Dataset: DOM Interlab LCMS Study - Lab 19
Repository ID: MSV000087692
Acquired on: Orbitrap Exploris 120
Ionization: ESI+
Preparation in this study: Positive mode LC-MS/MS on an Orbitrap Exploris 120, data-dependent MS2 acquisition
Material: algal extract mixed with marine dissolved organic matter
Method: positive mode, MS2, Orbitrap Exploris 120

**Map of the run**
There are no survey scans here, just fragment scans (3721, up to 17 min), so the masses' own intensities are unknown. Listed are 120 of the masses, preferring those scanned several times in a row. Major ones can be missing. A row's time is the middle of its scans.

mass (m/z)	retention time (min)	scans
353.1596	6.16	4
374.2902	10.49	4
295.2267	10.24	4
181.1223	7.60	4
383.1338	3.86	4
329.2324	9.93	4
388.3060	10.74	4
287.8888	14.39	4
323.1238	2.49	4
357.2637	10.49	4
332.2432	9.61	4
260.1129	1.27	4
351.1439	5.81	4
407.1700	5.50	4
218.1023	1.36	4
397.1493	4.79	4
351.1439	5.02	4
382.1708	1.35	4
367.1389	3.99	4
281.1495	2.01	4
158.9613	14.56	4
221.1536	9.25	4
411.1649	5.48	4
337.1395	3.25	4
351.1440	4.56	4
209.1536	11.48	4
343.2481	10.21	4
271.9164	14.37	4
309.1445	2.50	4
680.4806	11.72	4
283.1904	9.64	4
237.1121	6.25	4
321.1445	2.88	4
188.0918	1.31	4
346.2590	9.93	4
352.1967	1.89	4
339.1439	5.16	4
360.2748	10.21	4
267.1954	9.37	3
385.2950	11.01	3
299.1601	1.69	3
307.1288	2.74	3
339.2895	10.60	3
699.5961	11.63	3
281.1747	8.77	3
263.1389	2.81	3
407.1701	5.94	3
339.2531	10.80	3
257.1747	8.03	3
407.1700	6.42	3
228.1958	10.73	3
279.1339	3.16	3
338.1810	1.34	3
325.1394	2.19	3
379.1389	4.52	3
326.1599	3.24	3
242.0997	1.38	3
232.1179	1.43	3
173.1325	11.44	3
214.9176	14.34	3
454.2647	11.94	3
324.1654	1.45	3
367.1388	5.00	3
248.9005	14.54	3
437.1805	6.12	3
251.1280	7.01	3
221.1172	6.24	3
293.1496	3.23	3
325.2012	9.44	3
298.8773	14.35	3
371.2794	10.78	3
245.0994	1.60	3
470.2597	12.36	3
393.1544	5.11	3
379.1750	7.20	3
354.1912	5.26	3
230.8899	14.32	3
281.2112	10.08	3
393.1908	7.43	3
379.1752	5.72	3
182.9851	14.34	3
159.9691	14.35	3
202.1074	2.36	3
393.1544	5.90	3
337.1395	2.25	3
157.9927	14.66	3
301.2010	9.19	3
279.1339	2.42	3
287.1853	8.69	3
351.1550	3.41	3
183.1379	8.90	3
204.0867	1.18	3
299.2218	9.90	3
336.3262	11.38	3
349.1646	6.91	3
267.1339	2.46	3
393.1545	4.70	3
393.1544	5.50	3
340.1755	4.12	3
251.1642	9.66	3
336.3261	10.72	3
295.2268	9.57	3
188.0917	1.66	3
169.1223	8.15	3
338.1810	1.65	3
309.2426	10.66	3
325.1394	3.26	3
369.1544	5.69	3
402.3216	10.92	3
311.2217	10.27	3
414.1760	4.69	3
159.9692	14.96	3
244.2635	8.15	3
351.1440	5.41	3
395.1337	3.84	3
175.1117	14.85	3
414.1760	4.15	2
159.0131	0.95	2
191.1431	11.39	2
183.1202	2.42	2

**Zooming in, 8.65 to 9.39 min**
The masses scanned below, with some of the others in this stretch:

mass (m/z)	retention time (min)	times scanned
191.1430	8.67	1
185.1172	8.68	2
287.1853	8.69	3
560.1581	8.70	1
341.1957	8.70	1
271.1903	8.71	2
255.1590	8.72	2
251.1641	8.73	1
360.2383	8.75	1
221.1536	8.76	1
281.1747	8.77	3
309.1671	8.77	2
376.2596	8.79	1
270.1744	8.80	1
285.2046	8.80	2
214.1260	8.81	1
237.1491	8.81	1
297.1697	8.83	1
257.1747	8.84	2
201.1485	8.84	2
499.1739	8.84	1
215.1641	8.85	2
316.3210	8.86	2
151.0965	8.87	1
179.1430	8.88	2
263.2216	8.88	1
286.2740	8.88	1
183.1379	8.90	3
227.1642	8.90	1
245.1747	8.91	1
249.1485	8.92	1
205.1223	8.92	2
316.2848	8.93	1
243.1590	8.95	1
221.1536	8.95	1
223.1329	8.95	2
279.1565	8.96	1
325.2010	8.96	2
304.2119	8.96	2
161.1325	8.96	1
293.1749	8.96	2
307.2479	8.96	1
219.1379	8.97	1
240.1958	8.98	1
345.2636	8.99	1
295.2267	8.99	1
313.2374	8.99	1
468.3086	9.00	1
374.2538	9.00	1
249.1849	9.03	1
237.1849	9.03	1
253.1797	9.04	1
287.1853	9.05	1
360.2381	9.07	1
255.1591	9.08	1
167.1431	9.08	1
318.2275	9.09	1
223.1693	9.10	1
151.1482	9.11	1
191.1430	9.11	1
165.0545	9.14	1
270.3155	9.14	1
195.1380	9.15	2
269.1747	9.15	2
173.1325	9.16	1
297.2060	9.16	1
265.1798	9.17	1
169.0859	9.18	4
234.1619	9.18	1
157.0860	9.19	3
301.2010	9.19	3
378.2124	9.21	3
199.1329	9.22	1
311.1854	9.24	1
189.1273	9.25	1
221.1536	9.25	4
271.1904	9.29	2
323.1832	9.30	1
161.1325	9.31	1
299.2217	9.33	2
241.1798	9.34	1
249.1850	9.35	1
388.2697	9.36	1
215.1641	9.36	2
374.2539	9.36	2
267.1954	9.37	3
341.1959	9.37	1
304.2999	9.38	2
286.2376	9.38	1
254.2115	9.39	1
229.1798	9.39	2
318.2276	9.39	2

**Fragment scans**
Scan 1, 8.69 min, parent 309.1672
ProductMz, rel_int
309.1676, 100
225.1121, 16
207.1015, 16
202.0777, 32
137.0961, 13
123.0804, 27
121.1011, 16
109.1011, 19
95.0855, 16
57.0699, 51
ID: C15H26NaO5+; most likely C15H26O5 as [M+Na]+. No structure assigned. Another ion of the same compound would help confirm this. Estimated probability 0.80.
Peak formulas, by exact mass:
m/z 309.1676 C15H26NaO5+ (precursor)
m/z 225.1121 C12H17O4+
m/z 207.1015 C12H15O3+
m/z 137.0961 C9H13O+
m/z 109.1011 C8H13+
m/z 95.0855 C7H11+
m/z 57.0699 C4H9+

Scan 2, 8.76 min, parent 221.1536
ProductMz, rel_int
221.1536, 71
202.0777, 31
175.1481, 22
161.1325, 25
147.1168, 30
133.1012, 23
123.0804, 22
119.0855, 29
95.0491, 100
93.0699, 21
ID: The ion is C14H21O2+. Estimated probability 1.00.
Peak formulas, by exact mass:
m/z 221.1536 C14H21O2+ (precursor)
m/z 175.1481 C13H19+ loss of CH2O2
m/z 161.1325 C12H17+ loss of C2H4O2
m/z 147.1168 C11H15+ loss of C3H6O2
m/z 133.1012 C10H13+ loss of C4H8O2
m/z 119.0855 C9H11+
m/z 95.0491 C6H7O+
m/z 93.0699 C7H9+

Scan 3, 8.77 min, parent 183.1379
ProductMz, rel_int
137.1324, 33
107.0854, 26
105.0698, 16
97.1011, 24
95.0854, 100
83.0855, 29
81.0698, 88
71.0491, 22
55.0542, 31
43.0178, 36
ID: The ion is C11H19O2+. Estimated probability 1.00.
Peak formulas, by exact mass:
m/z 137.1324 C10H17+ loss of CH2O2
m/z 107.0854 C8H11+ loss of C3H8O2
m/z 105.0698 C8H9+
m/z 97.1011 C7H13+ loss of C4H6O2
m/z 95.0854 C7H11+ loss of C4H8O2
m/z 83.0855 C6H11+
m/z 81.0698 C6H9+
m/z 71.0491 C4H7O+
m/z 55.0542 C4H7+
m/z 43.0178 C2H3O+

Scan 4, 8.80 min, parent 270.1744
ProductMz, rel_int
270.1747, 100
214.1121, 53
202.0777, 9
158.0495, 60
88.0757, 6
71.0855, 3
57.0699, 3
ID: C12H24N5S+; most likely C12H23N5S as [M+H]+. No structure assigned. Estimated probability 0.94. Likely class: Triazines.
Peak formulas, by exact mass:
m/z 270.1747 C12H24N5S+ (precursor)
m/z 214.1121 C8H16N5S+ loss of C4H8
m/z 71.0855 C5H11+
m/z 57.0699 C4H9+
Structure candidates for C12H23N5S [M+H]+, most likely first:
CSc1nc(NC(C)(C)C)nc(NC(C)(C)C)n1 (0.45)
not listed (0.55)

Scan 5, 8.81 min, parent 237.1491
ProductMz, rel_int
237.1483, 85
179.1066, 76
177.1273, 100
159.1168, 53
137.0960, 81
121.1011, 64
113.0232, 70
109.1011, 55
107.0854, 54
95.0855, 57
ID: C14H21O3+; most likely C14H20O3 as [M+H]+. No structure assigned. A better scan would help confirm this. Estimated probability 0.83.
Peak formulas, by exact mass:
m/z 237.1483 C14H21O3+ (precursor)
m/z 179.1066 C11H15O2+ loss of C3H6O
m/z 177.1273 C12H17O+ loss of C2H4O2
m/z 159.1168 C12H15+ loss of C2H6O3
m/z 137.0960 C9H13O+
m/z 113.0232 C5H5O3+
m/z 109.1011 C8H13+
m/z 107.0854 C8H11+
m/z 95.0855 C7H11+

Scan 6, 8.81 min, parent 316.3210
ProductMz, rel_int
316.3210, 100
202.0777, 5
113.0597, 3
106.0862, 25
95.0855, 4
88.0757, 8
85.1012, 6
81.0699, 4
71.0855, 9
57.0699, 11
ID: The ion is C19H42NO2+. Estimated probability 1.00.
Peak formulas, by exact mass:
m/z 316.3210 C19H42NO2+ (precursor)
m/z 95.0855 C7H11+
m/z 85.1012 C6H13+
m/z 81.0699 C6H9+
m/z 71.0855 C5H11+
m/z 57.0699 C4H9+

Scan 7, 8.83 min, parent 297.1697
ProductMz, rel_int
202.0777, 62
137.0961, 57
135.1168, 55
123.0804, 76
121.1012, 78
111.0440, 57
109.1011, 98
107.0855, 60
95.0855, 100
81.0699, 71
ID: Tentative composition C16H25O5+. Estimated probability 0.81.
Peak formulas, by exact mass:
m/z 137.0961 C9H13O+
m/z 135.1168 C10H15+
m/z 111.0440 C6H7O2+
m/z 109.1011 C8H13+
m/z 107.0855 C8H11+
m/z 95.0855 C7H11+
m/z 81.0699 C6H9+

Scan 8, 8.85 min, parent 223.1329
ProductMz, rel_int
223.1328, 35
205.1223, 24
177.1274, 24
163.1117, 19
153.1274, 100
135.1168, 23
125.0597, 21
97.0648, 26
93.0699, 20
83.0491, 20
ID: The ion is C13H19O3+. Estimated probability 1.00.
Peak formulas, by exact mass:
m/z 223.1328 C13H19O3+ (precursor)
m/z 205.1223 C13H17O2+ loss of H2O
m/z 177.1274 C12H17O+ loss of CH2O2
m/z 163.1117 C11H15O+ loss of C2H4O2
m/z 153.1274 C10H17O+ loss of C3H2O2
m/z 135.1168 C10H15+ loss of C3H4O3
m/z 125.0597 C7H9O2+ loss of C6H10O
m/z 97.0648 C6H9O+
m/z 93.0699 C7H9+
m/z 83.0491 C5H7O+

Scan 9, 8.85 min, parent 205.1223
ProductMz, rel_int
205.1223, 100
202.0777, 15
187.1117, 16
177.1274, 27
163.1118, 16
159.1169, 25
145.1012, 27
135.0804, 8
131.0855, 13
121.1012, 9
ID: The ion is C13H17O2+. Estimated probability 1.00.
Peak formulas, by exact mass:
m/z 205.1223 C13H17O2+ (precursor)
m/z 187.1117 C13H15O+ loss of H2O
m/z 177.1274 C12H17O+ loss of CO
m/z 163.1118 C11H15O+ loss of C2H2O
m/z 159.1169 C12H15+ loss of CH2O2
m/z 145.1012 C11H13+ loss of C2H4O2
m/z 135.0804 C9H11O+ loss of C4H6O
m/z 131.0855 C10H11+ loss of C3H6O2

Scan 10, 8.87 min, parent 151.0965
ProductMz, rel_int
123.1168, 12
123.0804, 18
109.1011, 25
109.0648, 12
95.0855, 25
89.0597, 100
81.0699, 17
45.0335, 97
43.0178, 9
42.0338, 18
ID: C6H15O4+; most likely C6H14O4 as [M+H]+. No structure assigned. Estimated probability 0.99.
Peak formulas, by exact mass:
m/z 89.0597 C4H9O2+ loss of C2H6O2
m/z 45.0335 C2H5O+
m/z 43.0178 C2H3O+
Structure candidates for C6H14O4 [M+H]+, most likely first:
Triethylene glycol, OCCOCCOCCO (0.13)
not listed (0.87)

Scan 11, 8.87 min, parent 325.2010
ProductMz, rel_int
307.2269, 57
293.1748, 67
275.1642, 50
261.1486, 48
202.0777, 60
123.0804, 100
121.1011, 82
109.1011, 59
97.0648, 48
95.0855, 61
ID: The ion is C18H29O5+. Estimated probability 0.99.
Peak formulas, by exact mass:
m/z 293.1748 C17H25O4+ loss of CH4O
m/z 275.1642 C17H23O3+
m/z 261.1486 C16H21O3+
m/z 109.1011 C8H13+
m/z 97.0648 C6H9O+
m/z 95.0855 C7H11+

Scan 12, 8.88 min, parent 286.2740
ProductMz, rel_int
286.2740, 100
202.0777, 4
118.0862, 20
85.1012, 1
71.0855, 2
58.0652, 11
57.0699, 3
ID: The ion is C17H36NO2+. Estimated probability 1.00.
Peak formulas, by exact mass:
m/z 286.2740 C17H36NO2+ (precursor)
m/z 118.0862 C5H12NO2+
m/z 85.1012 C6H13+
m/z 71.0855 C5H11+
m/z 58.0652 C3H8N+
m/z 57.0699 C4H9+
Structure candidates for C17H36NO2 [M]+, most likely first:
2-carboxyethyl-dodecyl-dimethylazanium, CCCCCCCCCCCC[N+](C)(C)CCC(=O)O (0.43)
not listed (0.57)

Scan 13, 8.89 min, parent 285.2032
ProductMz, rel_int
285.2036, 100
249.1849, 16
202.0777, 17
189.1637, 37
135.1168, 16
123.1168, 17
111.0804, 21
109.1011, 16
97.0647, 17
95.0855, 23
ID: Tentative composition C14H30NaO4+. Another ion of the same compound would help confirm this. Estimated probability 0.60.
Peak formulas, by exact mass:
m/z 285.2036 C14H30NaO4+ (precursor)
m/z 189.1637 C14H21+
m/z 135.1168 C10H15+
m/z 123.1168 C9H15+
m/z 111.0804 C7H11O+
m/z 109.1011 C8H13+
m/z 97.0647 C6H9O+
m/z 95.0855 C7H11+

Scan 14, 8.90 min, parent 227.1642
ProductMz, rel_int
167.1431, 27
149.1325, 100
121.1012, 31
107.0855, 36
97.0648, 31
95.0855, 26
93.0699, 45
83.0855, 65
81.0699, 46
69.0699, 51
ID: C13H23O3+; most likely C13H22O3 as [M+H]+. No structure assigned. Estimated probability 0.75.
Peak formulas, by exact mass:
m/z 167.1431 C11H19O+ loss of C2H4O2
m/z 149.1325 C11H17+ loss of C2H6O3
m/z 107.0855 C8H11+
m/z 97.0648 C6H9O+
m/z 95.0855 C7H11+
m/z 93.0699 C7H9+
m/z 83.0855 C6H11+
m/z 81.0699 C6H9+
m/z 69.0699 C5H9+

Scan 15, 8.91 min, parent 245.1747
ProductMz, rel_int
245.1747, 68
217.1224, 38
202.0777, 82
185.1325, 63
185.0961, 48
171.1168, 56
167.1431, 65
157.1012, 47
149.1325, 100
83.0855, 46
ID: C13H25O4+; most likely C13H24O4 as [M+H]+. No structure assigned. Estimated probability 0.92.
Peak formulas, by exact mass:
m/z 245.1747 C13H25O4+ (precursor)
m/z 167.1431 C11H19O+ loss of C2H6O3
m/z 157.1012 C12H13+
m/z 149.1325 C11H17+
m/z 83.0855 C6H11+
Structure candidates for C13H24O4 [M+H]+, most likely first:
12-methoxy-12-oxododecanoic acid, COC(=O)CCCCCCCCCCC(=O)O (0.37)
Brassylic acid, O=C(O)CCCCCCCCCCCC(=O)O (0.11)
not listed (0.52)

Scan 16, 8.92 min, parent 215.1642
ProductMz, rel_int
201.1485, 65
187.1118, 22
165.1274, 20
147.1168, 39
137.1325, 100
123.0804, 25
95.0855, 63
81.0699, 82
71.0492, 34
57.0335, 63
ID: C12H23O3+; most likely C12H22O3 as [M+H]+. No structure assigned. Estimated probability 0.99.
Peak formulas, by exact mass:
m/z 201.1485 C11H21O3+ loss of CH2
m/z 165.1274 C11H17O+
m/z 147.1168 C11H15+
m/z 137.1325 C10H17+ loss of C2H6O3
m/z 95.0855 C7H11+
m/z 81.0699 C6H9+
m/z 71.0492 C4H7O+
m/z 57.0335 C3H5O+

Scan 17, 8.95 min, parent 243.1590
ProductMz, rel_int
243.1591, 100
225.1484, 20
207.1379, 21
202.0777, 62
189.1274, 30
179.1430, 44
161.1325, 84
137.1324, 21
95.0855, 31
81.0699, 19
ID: C13H23O4+; most likely C13H22O4 as [M+H]+. No structure assigned. Estimated probability 0.95. Likely class: Fatty Acyls.
Peak formulas, by exact mass:
m/z 243.1591 C13H23O4+ (precursor)
m/z 225.1484 C13H21O3+ loss of H2O
m/z 207.1379 C13H19O2+ loss of 2 H2O
m/z 189.1274 C13H17O+ loss of 3 H2O
m/z 179.1430 C12H19O+ loss of CH2O2 + H2O
m/z 161.1325 C12H17+
m/z 137.1324 C10H17+
m/z 95.0855 C7H11+
m/z 81.0699 C6H9+

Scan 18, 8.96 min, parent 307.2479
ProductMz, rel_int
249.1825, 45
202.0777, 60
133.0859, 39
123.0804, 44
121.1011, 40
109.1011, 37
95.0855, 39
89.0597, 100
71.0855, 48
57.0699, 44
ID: C16H35O5+; most likely C16H34O5 as [M+H]+. No structure assigned. Estimated probability 0.95.
Peak formulas, by exact mass:
m/z 133.0859 C6H13O3+
m/z 109.1011 C8H13+
m/z 95.0855 C7H11+
m/z 89.0597 C4H9O2+
m/z 71.0855 C5H11+
m/z 57.0699 C4H9+
Structure candidates for C16H34O5 [M+H]+, most likely first:
CCCCCCCCOCCOCCOCCOCCO (0.12)
not listed (0.88)

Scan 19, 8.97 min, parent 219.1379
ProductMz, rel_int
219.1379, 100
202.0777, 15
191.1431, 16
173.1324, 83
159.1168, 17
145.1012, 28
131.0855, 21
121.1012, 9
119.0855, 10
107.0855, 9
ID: The ion is C14H19O2+. Estimated probability 1.00.
Peak formulas, by exact mass:
m/z 219.1379 C14H19O2+ (precursor)
m/z 191.1431 C13H19O+ loss of CO
m/z 173.1324 C13H17+ loss of CH2O2
m/z 159.1168 C12H15+ loss of C2H4O2
m/z 145.1012 C11H13+ loss of C3H6O2
m/z 131.0855 C10H11+ loss of C4H8O2
m/z 119.0855 C9H11+
m/z 107.0855 C8H11+

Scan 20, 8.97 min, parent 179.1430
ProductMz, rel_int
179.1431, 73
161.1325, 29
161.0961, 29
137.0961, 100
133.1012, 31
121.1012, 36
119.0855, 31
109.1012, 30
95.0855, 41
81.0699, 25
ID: The ion is C12H19O+. Estimated probability 1.00.
Peak formulas, by exact mass:
m/z 179.1431 C12H19O+ (precursor)
m/z 161.1325 C12H17+ loss of H2O
m/z 137.0961 C9H13O+ loss of C3H6
m/z 133.1012 C10H13+ loss of C2H6O
m/z 119.0855 C9H11+ loss of C3H8O
m/z 109.1012 C8H13+ loss of C4H6O
m/z 95.0855 C7H11+ loss of C5H8O
m/z 81.0699 C6H9+ loss of C6H10O

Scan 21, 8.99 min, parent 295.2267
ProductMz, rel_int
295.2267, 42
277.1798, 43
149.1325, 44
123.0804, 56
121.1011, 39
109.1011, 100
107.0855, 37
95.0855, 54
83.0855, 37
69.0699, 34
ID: The ion is C18H31O3+. Estimated probability 1.00.
Peak formulas, by exact mass:
m/z 295.2267 C18H31O3+ (precursor)
m/z 149.1325 C11H17+
m/z 109.1011 C8H13+
m/z 107.0855 C8H11+
m/z 95.0855 C7H11+
m/z 83.0855 C6H11+
m/z 69.0699 C5H9+

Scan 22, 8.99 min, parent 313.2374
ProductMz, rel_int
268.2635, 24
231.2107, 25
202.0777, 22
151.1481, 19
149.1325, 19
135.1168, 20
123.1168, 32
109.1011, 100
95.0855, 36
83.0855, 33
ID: The ion is C18H33O4+. Estimated probability 1.00.
Peak formulas, by exact mass:
m/z 231.2107 C17H27+
m/z 151.1481 C11H19+
m/z 149.1325 C11H17+
m/z 135.1168 C10H15+
m/z 123.1168 C9H15+
m/z 109.1011 C8H13+
m/z 95.0855 C7H11+
m/z 83.0855 C6H11+

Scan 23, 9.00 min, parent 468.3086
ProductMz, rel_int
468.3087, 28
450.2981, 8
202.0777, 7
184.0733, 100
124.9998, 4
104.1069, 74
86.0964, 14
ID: Level 3: LPC 14:0 | C22H46NO7P | [M+H]+.
Peak formulas, by exact mass:
m/z 468.3087 C22H47NO7P+ (precursor)
m/z 450.2981 C22H45NO6P+ loss of H2O
m/z 184.0733 C5H15NO4P+
m/z 124.9998 C2H6O4P+
m/z 104.1069 C5H14NO+
m/z 86.0964 C5H12N+

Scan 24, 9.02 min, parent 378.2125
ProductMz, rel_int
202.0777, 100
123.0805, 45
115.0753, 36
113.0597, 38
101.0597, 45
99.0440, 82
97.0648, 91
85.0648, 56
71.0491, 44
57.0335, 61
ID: C17H32NO8+; most likely C17H28O8 as [M+NH4]+. No structure assigned. Estimated probability 0.86.
Peak formulas, by exact mass:
m/z 115.0753 C6H11O2+
m/z 113.0597 C6H9O2+
m/z 101.0597 C5H9O2+
m/z 99.0440 C5H7O2+
m/z 97.0648 C6H9O+
m/z 85.0648 C5H9O+
m/z 71.0491 C4H7O+
m/z 57.0335 C3H5O+
Structure candidates for C17H28O8 [M+NH4]+, most likely first:
C(OCC(COCC1CO1)(COCC1CO1)COCC1CO1)C1CO1 (0.12)
not listed (0.88)

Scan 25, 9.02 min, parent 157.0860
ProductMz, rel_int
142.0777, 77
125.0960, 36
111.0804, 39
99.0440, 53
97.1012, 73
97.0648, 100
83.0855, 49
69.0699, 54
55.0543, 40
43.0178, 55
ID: C8H13O3+; most likely C8H12O3 as [M+H]+. No structure assigned. Estimated probability 0.92.
Peak formulas, by exact mass:
m/z 111.0804 C7H11O+ loss of CH2O2
m/z 99.0440 C5H7O2+ loss of C3H6O
m/z 97.0648 C6H9O+ loss of C2H4O2
m/z 83.0855 C6H11+ loss of C2H2O3
m/z 69.0699 C5H9+ loss of C3H4O3
m/z 55.0543 C4H7+
m/z 43.0178 C2H3O+

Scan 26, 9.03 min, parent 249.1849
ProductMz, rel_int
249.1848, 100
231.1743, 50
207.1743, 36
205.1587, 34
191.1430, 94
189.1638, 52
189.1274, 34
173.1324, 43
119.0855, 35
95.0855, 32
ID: The ion is C16H25O2+. Estimated probability 1.00.
Peak formulas, by exact mass:
m/z 249.1848 C16H25O2+ (precursor)
m/z 231.1743 C16H23O+ loss of H2O
m/z 207.1743 C14H23O+ loss of C2H2O
m/z 205.1587 C14H21O+ loss of C2H4O
m/z 191.1430 C13H19O+ loss of C3H6O
m/z 189.1638 C14H21+ loss of C2H4O2
m/z 189.1274 C13H17O+ loss of C3H8O
m/z 173.1324 C13H17+ loss of C3H8O2
m/z 119.0855 C9H11+
m/z 95.0855 C7H11+

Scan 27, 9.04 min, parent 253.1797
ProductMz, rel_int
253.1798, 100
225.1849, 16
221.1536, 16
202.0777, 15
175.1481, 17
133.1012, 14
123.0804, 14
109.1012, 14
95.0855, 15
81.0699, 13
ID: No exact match. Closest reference: 5-hydroxyculmorin, CC1(C)C(O)CCC2(C)C3C(O)CC2(C)C(O)C31 ([M+H-2H2O]+ 219.1743), shifted by +34.0055 (+H2O2). (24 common, 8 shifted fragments) That gives C15H25O3+. Treat the relationship as a lead only.
Peak formulas, by exact mass:
m/z 253.1798 C15H25O3+ (precursor)
m/z 225.1849 C14H25O2+ loss of CO
m/z 175.1481 C13H19+ loss of C2H6O3
m/z 133.1012 C10H13+
m/z 109.1012 C8H13+
m/z 95.0855 C7H11+
m/z 81.0699 C6H9+

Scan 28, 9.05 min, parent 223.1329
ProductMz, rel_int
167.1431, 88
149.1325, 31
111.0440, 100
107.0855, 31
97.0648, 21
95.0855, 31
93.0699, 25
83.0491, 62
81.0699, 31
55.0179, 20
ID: The ion is C13H19O3+. Possibly formed in the source. Estimated probability 1.00.
Peak formulas, by exact mass:
m/z 167.1431 C11H19O+ loss of C2O2
m/z 149.1325 C11H17+ loss of C2H2O3
m/z 111.0440 C6H7O2+
m/z 107.0855 C8H11+
m/z 97.0648 C6H9O+
m/z 95.0855 C7H11+
m/z 93.0699 C7H9+
m/z 83.0491 C5H7O+
m/z 81.0699 C6H9+
m/z 55.0179 C3H3O+

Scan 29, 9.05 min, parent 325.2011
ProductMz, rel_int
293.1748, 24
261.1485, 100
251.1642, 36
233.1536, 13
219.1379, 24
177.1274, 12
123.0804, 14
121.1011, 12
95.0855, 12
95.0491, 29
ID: C18H29O5+; most likely C18H28O5 as [M+H]+. No structure assigned. Estimated probability 0.71.
Peak formulas, by exact mass:
m/z 293.1748 C17H25O4+ loss of CH4O
m/z 261.1485 C16H21O3+
m/z 251.1642 C15H23O3+ loss of C3H6O2
m/z 233.1536 C15H21O2+ loss of C3H8O3
m/z 219.1379 C14H19O2+
m/z 177.1274 C12H17O+
m/z 95.0855 C7H11+
m/z 95.0491 C6H7O+

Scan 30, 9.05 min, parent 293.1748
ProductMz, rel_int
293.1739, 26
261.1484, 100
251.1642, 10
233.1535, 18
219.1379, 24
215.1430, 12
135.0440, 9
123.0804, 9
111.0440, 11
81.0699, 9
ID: The ion is C17H25O4+. Estimated probability 1.00.
Peak formulas, by exact mass:
m/z 293.1739 C17H25O4+ (precursor)
m/z 261.1484 C16H21O3+ loss of CH4O
m/z 251.1642 C15H23O3+ loss of C2H2O
m/z 233.1535 C15H21O2+ loss of C2H4O2
m/z 219.1379 C14H19O2+ loss of C3H6O2
m/z 215.1430 C15H19O+ loss of C2H6O3
m/z 135.0440 C8H7O2+
m/z 111.0440 C6H7O2+
m/z 81.0699 C6H9+

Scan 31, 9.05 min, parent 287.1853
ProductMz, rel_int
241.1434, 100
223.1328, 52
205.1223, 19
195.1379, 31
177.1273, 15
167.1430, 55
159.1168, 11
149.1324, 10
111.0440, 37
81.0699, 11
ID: C15H27O5+; most likely C15H26O5 as [M+H]+. No structure assigned. Estimated probability 0.99.
Peak formulas, by exact mass:
m/z 241.1434 C13H21O4+ loss of C2H6O
m/z 223.1328 C13H19O3+
m/z 205.1223 C13H17O2+
m/z 195.1379 C12H19O2+ loss of C3H8O3
m/z 177.1273 C12H17O+
m/z 167.1430 C11H19O+
m/z 159.1168 C12H15+
m/z 149.1324 C11H17+
m/z 111.0440 C6H7O2+
m/z 81.0699 C6H9+

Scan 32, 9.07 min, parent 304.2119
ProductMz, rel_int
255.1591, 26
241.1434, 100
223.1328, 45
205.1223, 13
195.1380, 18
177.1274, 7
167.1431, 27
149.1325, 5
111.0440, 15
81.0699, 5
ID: C15H30NO5+; most likely C15H26O5 as [M+NH4]+. No structure assigned. Estimated probability 0.98.
Peak formulas, by exact mass:
m/z 255.1591 C14H23O4+
m/z 241.1434 C13H21O4+
m/z 223.1328 C13H19O3+
m/z 205.1223 C13H17O2+
m/z 195.1380 C12H19O2+
m/z 177.1274 C12H17O+
m/z 167.1431 C11H19O+
m/z 149.1325 C11H17+
m/z 111.0440 C6H7O2+
m/z 81.0699 C6H9+

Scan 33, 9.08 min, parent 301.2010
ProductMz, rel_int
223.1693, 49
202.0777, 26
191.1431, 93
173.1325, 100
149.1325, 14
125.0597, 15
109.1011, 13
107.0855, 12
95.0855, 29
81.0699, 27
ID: C16H29O5+; most likely C16H28O5 as [M+H]+. No structure assigned. Estimated probability 0.96.
Peak formulas, by exact mass:
m/z 223.1693 C14H23O2+ loss of C2H6O3
m/z 191.1431 C13H19O+
m/z 173.1325 C13H17+
m/z 149.1325 C11H17+
m/z 125.0597 C7H9O2+
m/z 109.1011 C8H13+
m/z 107.0855 C8H11+
m/z 95.0855 C7H11+
m/z 81.0699 C6H9+

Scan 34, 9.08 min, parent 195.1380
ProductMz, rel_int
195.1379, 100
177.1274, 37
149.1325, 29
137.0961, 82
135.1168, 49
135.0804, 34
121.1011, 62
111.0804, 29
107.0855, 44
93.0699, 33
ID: The ion is C12H19O2+. Possibly formed in the source. Estimated probability 1.00.
Peak formulas, by exact mass:
m/z 195.1379 C12H19O2+ (precursor)
m/z 177.1274 C12H17O+ loss of H2O
m/z 149.1325 C11H17+ loss of CH2O2
m/z 137.0961 C9H13O+ loss of C3H6O
m/z 135.1168 C10H15+ loss of C2H4O2
m/z 135.0804 C9H11O+ loss of C3H8O
m/z 111.0804 C7H11O+ loss of C5H8O
m/z 107.0855 C8H11+ loss of C4H8O2
m/z 93.0699 C7H9+

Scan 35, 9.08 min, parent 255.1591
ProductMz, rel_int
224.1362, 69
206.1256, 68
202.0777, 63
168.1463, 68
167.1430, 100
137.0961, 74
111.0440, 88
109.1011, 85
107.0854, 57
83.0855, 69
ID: The ion is C14H23O4+. Possibly formed in the source. Estimated probability 0.91.
Peak formulas, by exact mass:
m/z 167.1430 C11H19O+ loss of C3H4O3
m/z 137.0961 C9H13O+
m/z 111.0440 C6H7O2+
m/z 109.1011 C8H13+
m/z 107.0854 C8H11+
m/z 83.0855 C6H11+

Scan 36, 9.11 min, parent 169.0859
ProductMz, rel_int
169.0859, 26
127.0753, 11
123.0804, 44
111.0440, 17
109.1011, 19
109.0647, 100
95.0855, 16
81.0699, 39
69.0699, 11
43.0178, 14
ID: The ion is C9H13O3+. Estimated probability 1.00.
Peak formulas, by exact mass:
m/z 169.0859 C9H13O3+ (precursor)
m/z 127.0753 C7H11O2+ loss of C2H2O
m/z 111.0440 C6H7O2+ loss of C3H6O
m/z 109.0647 C7H9O+ loss of C2H4O2
m/z 95.0855 C7H11+ loss of C2H2O3
m/z 81.0699 C6H9+ loss of C3H4O3
m/z 69.0699 C5H9+
m/z 43.0178 C2H3O+

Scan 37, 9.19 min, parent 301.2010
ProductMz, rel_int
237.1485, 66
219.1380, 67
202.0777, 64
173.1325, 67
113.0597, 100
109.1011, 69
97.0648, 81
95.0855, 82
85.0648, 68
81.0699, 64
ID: C16H29O5+; most likely C16H28O5 as [M+H]+. No structure assigned. Estimated probability 0.86.
Peak formulas, by exact mass:
m/z 237.1485 C14H21O3+
m/z 219.1380 C14H19O2+
m/z 173.1325 C13H17+
m/z 113.0597 C6H9O2+
m/z 109.1011 C8H13+
m/z 97.0648 C6H9O+
m/z 95.0855 C7H11+
m/z 85.0648 C5H9O+
m/z 81.0699 C6H9+

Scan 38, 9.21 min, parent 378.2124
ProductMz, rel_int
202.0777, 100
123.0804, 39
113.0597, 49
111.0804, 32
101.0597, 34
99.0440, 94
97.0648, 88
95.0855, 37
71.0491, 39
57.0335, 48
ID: C17H32NO8+; most likely C17H28O8 as [M+NH4]+. No structure assigned. Estimated probability 0.86.
Peak formulas, by exact mass:
m/z 113.0597 C6H9O2+
m/z 111.0804 C7H11O+
m/z 101.0597 C5H9O2+
m/z 99.0440 C5H7O2+
m/z 97.0648 C6H9O+
m/z 95.0855 C7H11+
m/z 71.0491 C4H7O+
m/z 57.0335 C3H5O+
Structure candidates for C17H28O8 [M+NH4]+, most likely first:
C(OCC(COCC1CO1)(COCC1CO1)COCC1CO1)C1CO1 (0.13)
not listed (0.87)

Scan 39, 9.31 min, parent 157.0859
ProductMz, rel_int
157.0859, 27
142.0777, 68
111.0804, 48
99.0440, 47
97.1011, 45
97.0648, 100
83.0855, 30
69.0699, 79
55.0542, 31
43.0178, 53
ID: C8H13O3+; most likely C8H12O3 as [M+H]+. No structure assigned. Estimated probability 0.72.
Peak formulas, by exact mass:
m/z 157.0859 C8H13O3+ (precursor)
m/z 111.0804 C7H11O+ loss of CH2O2
m/z 99.0440 C5H7O2+ loss of C3H6O
m/z 97.0648 C6H9O+ loss of C2H4O2
m/z 83.0855 C6H11+ loss of C2H2O3
m/z 69.0699 C5H9+ loss of C3H4O3
m/z 55.0542 C4H7+
m/z 43.0178 C2H3O+

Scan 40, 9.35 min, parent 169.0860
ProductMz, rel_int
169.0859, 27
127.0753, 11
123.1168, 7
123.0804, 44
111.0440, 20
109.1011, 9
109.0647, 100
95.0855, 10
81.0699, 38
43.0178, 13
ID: The ion is C9H13O3+. Estimated probability 1.00.
Peak formulas, by exact mass:
m/z 169.0859 C9H13O3+ (precursor)
m/z 127.0753 C7H11O2+ loss of C2H2O
m/z 111.0440 C6H7O2+ loss of C3H6O
m/z 109.0647 C7H9O+ loss of C2H4O2
m/z 95.0855 C7H11+ loss of C2H2O3
m/z 81.0699 C6H9+ loss of C3H4O3
m/z 43.0178 C2H3O+

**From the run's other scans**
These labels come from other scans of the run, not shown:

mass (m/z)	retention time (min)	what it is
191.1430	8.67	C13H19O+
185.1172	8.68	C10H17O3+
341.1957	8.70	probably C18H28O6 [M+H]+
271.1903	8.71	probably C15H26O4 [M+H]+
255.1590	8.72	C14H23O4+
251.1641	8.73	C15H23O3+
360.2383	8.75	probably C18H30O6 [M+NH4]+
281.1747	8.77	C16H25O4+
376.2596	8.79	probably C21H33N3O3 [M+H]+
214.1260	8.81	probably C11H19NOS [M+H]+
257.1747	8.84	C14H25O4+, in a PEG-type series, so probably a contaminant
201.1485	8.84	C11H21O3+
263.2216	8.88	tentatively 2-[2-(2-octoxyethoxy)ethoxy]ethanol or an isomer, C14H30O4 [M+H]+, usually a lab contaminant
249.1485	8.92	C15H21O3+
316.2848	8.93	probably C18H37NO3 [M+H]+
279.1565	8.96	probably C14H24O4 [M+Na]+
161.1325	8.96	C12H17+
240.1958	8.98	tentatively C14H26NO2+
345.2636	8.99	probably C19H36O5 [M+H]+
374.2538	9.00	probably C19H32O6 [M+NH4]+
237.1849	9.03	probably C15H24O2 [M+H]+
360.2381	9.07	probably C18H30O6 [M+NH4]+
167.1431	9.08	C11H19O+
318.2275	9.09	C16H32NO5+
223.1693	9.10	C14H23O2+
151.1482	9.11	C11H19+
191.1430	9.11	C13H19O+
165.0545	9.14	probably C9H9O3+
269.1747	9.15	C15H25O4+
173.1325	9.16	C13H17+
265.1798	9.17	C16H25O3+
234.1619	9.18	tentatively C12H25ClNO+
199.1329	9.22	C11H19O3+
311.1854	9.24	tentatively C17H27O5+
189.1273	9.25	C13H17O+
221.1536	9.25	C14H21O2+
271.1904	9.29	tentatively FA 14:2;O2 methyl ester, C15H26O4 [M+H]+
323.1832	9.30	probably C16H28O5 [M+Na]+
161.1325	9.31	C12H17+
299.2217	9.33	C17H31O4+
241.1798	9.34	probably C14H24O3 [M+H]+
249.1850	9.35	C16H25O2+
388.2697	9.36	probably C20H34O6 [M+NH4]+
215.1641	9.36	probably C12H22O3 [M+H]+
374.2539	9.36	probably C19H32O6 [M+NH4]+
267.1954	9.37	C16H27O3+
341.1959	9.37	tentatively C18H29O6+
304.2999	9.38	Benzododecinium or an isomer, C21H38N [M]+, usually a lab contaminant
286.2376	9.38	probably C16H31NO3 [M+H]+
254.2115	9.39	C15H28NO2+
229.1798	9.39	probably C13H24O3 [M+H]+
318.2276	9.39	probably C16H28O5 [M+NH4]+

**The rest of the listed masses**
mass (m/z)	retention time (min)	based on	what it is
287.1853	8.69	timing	probably [M+H]+ of the molecule that gives 309.1671 (C15H26O5)
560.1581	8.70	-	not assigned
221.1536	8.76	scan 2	C14H21O2+
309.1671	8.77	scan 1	probably C15H26O5 [M+Na]+
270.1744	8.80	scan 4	probably C12H23N5S [M+H]+
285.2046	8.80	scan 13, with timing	probably [M+Na]+ of the molecule that gives 263.2216 (tentatively 2-[2-(2-octoxyethoxy)ethoxy]ethanol or an isomer), usually a lab contaminant
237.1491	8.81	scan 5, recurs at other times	probably C14H20O3 [M+H]+ (perhaps background, or a peak's tail)
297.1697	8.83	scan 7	tentatively C16H25O5+
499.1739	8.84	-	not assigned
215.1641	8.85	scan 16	probably C12H22O3 [M+H]+
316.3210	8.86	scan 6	C19H42NO2+
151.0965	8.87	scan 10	probably C6H14O4 [M+H]+
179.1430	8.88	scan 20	C12H19O+
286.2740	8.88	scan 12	C17H36NO2+
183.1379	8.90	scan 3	C11H19O2+
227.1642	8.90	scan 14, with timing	probably [M+H-H2O]+ of the molecule that gives 245.1747 (C13H24O4)
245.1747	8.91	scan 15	probably C13H24O4 [M+H]+
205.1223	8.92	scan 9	C13H17O2+
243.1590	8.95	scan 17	probably C13H22O4 [M+H]+
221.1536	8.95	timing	probably [M+H-2H2O]+ of the molecule that gives 279.1565 (C14H24O4)
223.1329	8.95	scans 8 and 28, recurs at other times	C13H19O3+ (perhaps background, or a peak's tail)
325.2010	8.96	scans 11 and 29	probably C18H28O5 [M+H]+
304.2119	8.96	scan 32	probably C15H26O5 [M+NH4]+
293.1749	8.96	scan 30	C17H25O4+
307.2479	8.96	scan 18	probably C16H34O5 [M+H]+
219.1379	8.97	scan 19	C14H19O2+
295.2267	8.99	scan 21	C18H31O3+
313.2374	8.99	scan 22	C18H33O4+
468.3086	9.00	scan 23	LPC 14:0, C22H46NO7P [M+H]+
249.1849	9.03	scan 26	C16H25O2+
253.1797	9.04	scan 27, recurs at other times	C15H25O3+ (perhaps background, or a peak's tail)
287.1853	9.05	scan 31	probably C15H26O5 [M+H]+
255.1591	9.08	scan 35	C14H23O4+
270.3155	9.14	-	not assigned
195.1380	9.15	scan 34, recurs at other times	C12H19O2+ (perhaps background, or a peak's tail)
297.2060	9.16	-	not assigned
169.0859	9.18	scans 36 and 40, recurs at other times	C9H13O3+ (perhaps background, or a peak's tail)
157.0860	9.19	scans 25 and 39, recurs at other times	probably C8H12O3 [M+H]+ (perhaps background, or a peak's tail)
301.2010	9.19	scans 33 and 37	probably C16H28O5 [M+H]+, in a PEG-type series, so probably a contaminant
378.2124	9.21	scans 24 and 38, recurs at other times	probably C17H28O8 [M+NH4]+ (perhaps background, or a peak's tail)

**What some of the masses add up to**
- At 8.77 min, 2 masses probably come from one molecule, C15H26O5: 309.1671 [M+Na]+ and 287.1853 [M+H]+.
- At 8.88 min, 2 masses probably come from one molecule, tentatively 2-[2-(2-octoxyethoxy)ethoxy]ethanol or an isomer (C14H30O4), usually a lab contaminant: 263.2216 [M+H]+ and 285.2046 [M+Na]+.
- At 8.91 min, 2 masses probably come from one molecule, C13H24O4: 245.1747 [M+H]+ and 227.1642 [M+H-H2O]+.
- At 8.96 min, 2 masses probably come from one molecule, C14H24O4: 279.1565 [M+Na]+ and 221.1536 [M+H-2H2O]+.